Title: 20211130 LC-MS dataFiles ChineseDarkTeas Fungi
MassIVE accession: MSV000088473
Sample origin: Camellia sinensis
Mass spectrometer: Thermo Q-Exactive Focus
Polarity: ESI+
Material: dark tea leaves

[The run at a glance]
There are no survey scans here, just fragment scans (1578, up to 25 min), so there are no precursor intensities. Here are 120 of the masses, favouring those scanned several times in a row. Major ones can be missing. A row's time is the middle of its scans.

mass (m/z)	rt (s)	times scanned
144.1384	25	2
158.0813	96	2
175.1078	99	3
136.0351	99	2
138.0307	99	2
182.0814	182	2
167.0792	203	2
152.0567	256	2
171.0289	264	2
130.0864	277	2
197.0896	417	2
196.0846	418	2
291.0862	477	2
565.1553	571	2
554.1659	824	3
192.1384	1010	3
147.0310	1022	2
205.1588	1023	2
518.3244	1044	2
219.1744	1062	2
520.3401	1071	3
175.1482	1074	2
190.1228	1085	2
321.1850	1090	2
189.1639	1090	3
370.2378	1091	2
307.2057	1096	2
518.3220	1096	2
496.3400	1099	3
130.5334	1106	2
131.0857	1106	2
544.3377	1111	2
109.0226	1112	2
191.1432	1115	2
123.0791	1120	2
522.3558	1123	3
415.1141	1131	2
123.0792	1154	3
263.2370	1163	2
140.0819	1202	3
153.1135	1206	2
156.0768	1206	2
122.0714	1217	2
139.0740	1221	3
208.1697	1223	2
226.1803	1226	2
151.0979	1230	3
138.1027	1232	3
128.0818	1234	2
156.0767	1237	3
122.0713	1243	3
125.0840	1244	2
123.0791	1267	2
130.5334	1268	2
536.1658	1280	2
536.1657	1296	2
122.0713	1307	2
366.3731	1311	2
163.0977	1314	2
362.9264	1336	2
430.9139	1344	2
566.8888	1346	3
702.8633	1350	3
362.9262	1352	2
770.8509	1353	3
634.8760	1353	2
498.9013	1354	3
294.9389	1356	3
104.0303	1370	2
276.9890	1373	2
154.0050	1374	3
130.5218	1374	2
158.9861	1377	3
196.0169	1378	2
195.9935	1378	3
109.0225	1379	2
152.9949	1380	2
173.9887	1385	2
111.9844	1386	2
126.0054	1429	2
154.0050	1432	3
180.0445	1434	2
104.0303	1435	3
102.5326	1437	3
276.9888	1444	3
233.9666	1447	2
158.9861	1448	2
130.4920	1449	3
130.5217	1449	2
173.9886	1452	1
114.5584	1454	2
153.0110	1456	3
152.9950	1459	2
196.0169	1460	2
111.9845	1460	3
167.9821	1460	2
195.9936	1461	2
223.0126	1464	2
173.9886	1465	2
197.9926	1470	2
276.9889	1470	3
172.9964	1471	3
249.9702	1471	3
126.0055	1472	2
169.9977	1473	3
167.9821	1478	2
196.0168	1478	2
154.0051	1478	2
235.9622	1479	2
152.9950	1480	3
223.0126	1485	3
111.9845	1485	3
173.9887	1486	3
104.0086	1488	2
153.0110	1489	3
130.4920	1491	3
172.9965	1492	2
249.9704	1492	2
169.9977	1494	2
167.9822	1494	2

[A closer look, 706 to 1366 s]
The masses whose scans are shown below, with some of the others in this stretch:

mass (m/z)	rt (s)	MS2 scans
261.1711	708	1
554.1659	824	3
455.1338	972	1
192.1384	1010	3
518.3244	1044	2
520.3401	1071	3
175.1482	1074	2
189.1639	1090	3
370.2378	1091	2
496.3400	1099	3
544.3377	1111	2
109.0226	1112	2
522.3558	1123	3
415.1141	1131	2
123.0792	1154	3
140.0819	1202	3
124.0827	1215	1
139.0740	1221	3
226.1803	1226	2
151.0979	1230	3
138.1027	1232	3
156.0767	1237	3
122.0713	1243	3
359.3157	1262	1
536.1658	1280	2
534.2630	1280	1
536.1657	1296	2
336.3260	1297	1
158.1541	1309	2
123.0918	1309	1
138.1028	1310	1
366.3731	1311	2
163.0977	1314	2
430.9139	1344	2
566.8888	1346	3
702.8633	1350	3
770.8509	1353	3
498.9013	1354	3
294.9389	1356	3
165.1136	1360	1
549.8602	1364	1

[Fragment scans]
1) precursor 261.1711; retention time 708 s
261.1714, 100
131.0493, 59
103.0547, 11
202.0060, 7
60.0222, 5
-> Ion C14H21N4O+, likely [M+H]+ of C14H20N4O; structure open.
Peaks:
m/z 103.0547 C8H7+ (loss of C6H14N4O)
m/z 131.0493 C9H7O+ (loss of C5H14N4)
m/z 261.1714 C14H21N4O+ precursor
Candidates for C14H20N4O [M+H]+, with the chance of each:
N-[4-(diaminomethylideneamino)butyl]-3-phenylprop-2-enamide, N=C(N)NCCCCNC(=O)C=Cc1ccccc1 (in silico) (13%)
none of these (87%)

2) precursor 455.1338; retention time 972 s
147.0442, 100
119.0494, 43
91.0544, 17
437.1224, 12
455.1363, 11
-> Best ion formula, uncertain: C24H23O9+.
Peaks:
m/z 91.0544 C7H7+
m/z 119.0494 C8H7O+
m/z 147.0442 C9H7O2+
m/z 455.1363 C24H23O9+ precursor

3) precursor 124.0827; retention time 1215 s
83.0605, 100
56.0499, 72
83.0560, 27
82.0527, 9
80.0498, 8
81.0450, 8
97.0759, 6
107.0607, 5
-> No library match. Formula: undetermined.

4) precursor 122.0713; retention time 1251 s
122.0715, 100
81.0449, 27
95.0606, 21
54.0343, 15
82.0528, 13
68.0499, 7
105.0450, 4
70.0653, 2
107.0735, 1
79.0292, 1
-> Composition C6H8N3+; not identified further.
Peaks:
m/z 54.0343 C3H4N+ (loss of C3H4N2)
m/z 68.0499 C4H6N+ (loss of C2H2N2)
m/z 79.0292 C4H3N2+ (loss of C2H5N)
m/z 81.0449 C4H5N2+ (loss of C2H3N)
m/z 95.0606 C5H7N2+ (loss of HCN)
m/z 105.0450 C6H5N2+ (loss of NH3)
m/z 122.0715 C6H8N3+ precursor

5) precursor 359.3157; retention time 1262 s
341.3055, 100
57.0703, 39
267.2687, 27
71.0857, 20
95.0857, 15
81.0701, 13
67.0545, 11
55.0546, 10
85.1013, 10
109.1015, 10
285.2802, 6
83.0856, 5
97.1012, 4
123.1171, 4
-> [M+H]+ of C21H42O4. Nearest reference: MG 18:0; the fit is partial.
Peaks:
m/z 55.0546 C4H7+
m/z 57.0703 C4H9+
m/z 67.0545 C5H7+
m/z 71.0857 C5H11+
m/z 81.0701 C6H9+
m/z 83.0856 C6H11+
m/z 85.1013 C6H13+
m/z 95.0857 C7H11+
m/z 97.1012 C7H13+
m/z 109.1015 C8H13+
m/z 123.1171 C9H15+
m/z 267.2687 C18H35O+ (loss of C3H8O3)
m/z 285.2802 C18H37O2+ (loss of C3H6O2)
m/z 341.3055 C21H41O3+ (loss of H2O)

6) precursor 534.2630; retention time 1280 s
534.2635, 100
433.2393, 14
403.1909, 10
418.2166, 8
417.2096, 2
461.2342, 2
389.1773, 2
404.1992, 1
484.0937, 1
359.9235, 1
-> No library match. Ranked ion formulas (unconfirmed): C27H40N3O6S+ 0.20.

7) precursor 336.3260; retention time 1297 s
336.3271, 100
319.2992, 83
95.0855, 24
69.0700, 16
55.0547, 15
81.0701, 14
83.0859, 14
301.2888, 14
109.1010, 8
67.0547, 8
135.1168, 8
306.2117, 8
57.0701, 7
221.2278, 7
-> Composition C22H42NO+; not identified further.
Peaks:
m/z 55.0547 C4H7+
m/z 57.0701 C4H9+
m/z 67.0547 C5H7+
m/z 69.0700 C5H9+
m/z 81.0701 C6H9+
m/z 83.0859 C6H11+
m/z 95.0855 C7H11+
m/z 109.1010 C8H13+
m/z 135.1168 C10H15+
m/z 301.2888 C22H37+ (loss of H2O + NH3)
m/z 319.2992 C22H39O+ (loss of NH3)
m/z 336.3271 C22H42NO+ precursor

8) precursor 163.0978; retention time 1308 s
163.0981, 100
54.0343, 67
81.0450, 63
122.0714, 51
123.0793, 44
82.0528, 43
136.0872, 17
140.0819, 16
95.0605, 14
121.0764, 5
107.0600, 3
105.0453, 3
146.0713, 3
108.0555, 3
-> Composition C8H11N4+; not identified further.
Peaks:
m/z 54.0343 C3H4N+ (loss of C5H7N3)
m/z 81.0450 C4H5N2+ (loss of C4H6N2)
m/z 95.0605 C5H7N2+ (loss of C3H4N2)
m/z 105.0453 C6H5N2+ (loss of C2H6N2)
m/z 107.0600 C6H7N2+ (loss of C2H4N2)
m/z 108.0555 C5H6N3+ (loss of C3H5N)
m/z 121.0764 C7H9N2+ (loss of CH2N2)
m/z 122.0714 C6H8N3+ (loss of C2H3N)
m/z 123.0793 C6H9N3+•
m/z 136.0872 C7H10N3+ (loss of HCN)
m/z 146.0713 C8H8N3+ (loss of NH3)
m/z 163.0981 C8H11N4+ precursor

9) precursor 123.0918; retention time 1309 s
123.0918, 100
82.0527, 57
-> Ion C7H11N2+, likely [M+H]+ of C7H10N2; structure open.

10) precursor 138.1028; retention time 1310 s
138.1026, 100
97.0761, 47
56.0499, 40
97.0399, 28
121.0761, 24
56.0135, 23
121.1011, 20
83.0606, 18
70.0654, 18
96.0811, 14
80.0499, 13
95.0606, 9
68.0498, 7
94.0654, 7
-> Composition C7H12N3+; not identified further.
Peaks:
m/z 56.0499 C3H6N+ (loss of C4H6N2)
m/z 68.0498 C4H6N+ (loss of C3H6N2)
m/z 70.0654 C4H8N+ (loss of C3H4N2)
m/z 80.0499 C5H6N+ (loss of C2H6N2)
m/z 83.0606 C4H7N2+ (loss of C3H5N)
m/z 94.0654 C6H8N+ (loss of CH4N2)
m/z 95.0606 C5H7N2+ (loss of C2H5N)
m/z 96.0811 C6H10N+ (loss of CH2N2)
m/z 97.0761 C5H9N2+ (loss of C2H3N)
m/z 121.0761 C7H9N2+ (loss of NH3)
m/z 138.1026 C7H12N3+ precursor

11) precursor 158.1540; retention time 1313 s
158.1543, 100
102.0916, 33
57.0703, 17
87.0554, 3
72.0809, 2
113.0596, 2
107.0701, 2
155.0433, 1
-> Ion C9H20NO+, likely [M+H]+ of C9H19NO; structure open.
Peaks:
m/z 57.0703 C4H9+ (loss of C5H11NO)
m/z 72.0809 C4H10N+ (loss of C5H10O)
m/z 102.0916 C5H12NO+ (loss of C4H8)
m/z 158.1543 C9H20NO+ precursor

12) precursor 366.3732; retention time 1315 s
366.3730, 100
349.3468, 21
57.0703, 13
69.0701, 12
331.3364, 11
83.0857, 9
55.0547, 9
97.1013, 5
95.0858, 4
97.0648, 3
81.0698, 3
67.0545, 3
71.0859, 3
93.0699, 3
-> Composition C24H48NO+; not identified further.
Peaks:
m/z 55.0547 C4H7+
m/z 57.0703 C4H9+
m/z 67.0545 C5H7+
m/z 69.0701 C5H9+
m/z 71.0859 C5H11+
m/z 81.0698 C6H9+
m/z 83.0857 C6H11+
m/z 93.0699 C7H9+
m/z 95.0858 C7H11+
m/z 97.0648 C6H9O+
m/z 97.1013 C7H13+
m/z 331.3364 C24H43+ (loss of H2O + NH3)
m/z 349.3468 C24H45O+ (loss of NH3)
m/z 366.3730 C24H48NO+ precursor

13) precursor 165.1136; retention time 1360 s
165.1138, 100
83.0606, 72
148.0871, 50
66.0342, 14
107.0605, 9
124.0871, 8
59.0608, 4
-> Composition C8H13N4+; not identified further.
Peaks:
m/z 59.0608 C2H7N2+ (loss of C6H6N2)
m/z 66.0342 C4H4N+ (loss of C4H9N3)
m/z 83.0606 C4H7N2+ (loss of C4H6N2)
m/z 107.0605 C6H7N2+ (loss of C2H6N2)
m/z 124.0871 C6H10N3+ (loss of C2H3N)
m/z 148.0871 C8H10N3+ (loss of NH3)
m/z 165.1138 C8H13N4+ precursor

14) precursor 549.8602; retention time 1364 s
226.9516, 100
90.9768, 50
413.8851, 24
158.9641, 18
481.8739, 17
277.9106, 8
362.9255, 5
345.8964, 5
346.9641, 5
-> Reads as inorganic or metal-containing ion.

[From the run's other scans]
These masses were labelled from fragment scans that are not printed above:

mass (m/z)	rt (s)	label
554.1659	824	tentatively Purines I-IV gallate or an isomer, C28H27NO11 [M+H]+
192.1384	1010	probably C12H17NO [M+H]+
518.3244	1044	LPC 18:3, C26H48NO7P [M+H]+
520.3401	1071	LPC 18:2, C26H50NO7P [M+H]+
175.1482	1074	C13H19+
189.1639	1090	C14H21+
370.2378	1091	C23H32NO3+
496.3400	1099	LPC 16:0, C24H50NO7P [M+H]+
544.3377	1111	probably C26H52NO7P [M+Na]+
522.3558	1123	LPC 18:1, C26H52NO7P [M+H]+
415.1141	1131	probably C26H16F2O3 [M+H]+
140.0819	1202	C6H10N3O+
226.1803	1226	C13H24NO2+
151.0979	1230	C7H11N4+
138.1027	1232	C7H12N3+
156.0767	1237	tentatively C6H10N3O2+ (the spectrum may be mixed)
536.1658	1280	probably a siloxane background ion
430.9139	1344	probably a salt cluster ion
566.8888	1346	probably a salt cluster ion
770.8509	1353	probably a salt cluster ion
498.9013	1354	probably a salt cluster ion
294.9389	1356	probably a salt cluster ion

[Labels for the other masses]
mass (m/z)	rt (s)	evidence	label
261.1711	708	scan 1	probably C14H20N4O [M+H]+
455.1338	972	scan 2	tentatively C24H23O9+
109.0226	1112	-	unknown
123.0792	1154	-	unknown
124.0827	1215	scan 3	unknown
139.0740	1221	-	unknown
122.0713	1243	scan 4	C6H8N3+
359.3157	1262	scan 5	tentatively MG 18:0 or an isomer, C21H42O4 [M+H]+
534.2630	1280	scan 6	unknown
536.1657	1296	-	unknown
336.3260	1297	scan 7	C22H42NO+
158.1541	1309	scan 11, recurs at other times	probably C9H19NO [M+H]+ (perhaps background, or a peak's tail)
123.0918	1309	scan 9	probably C7H10N2 [M+H]+
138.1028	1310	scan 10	C7H12N3+
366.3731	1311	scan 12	C24H48NO+
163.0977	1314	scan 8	C8H11N4+
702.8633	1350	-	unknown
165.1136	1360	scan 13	C8H13N4+
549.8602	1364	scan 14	probably an inorganic or metal-containing ion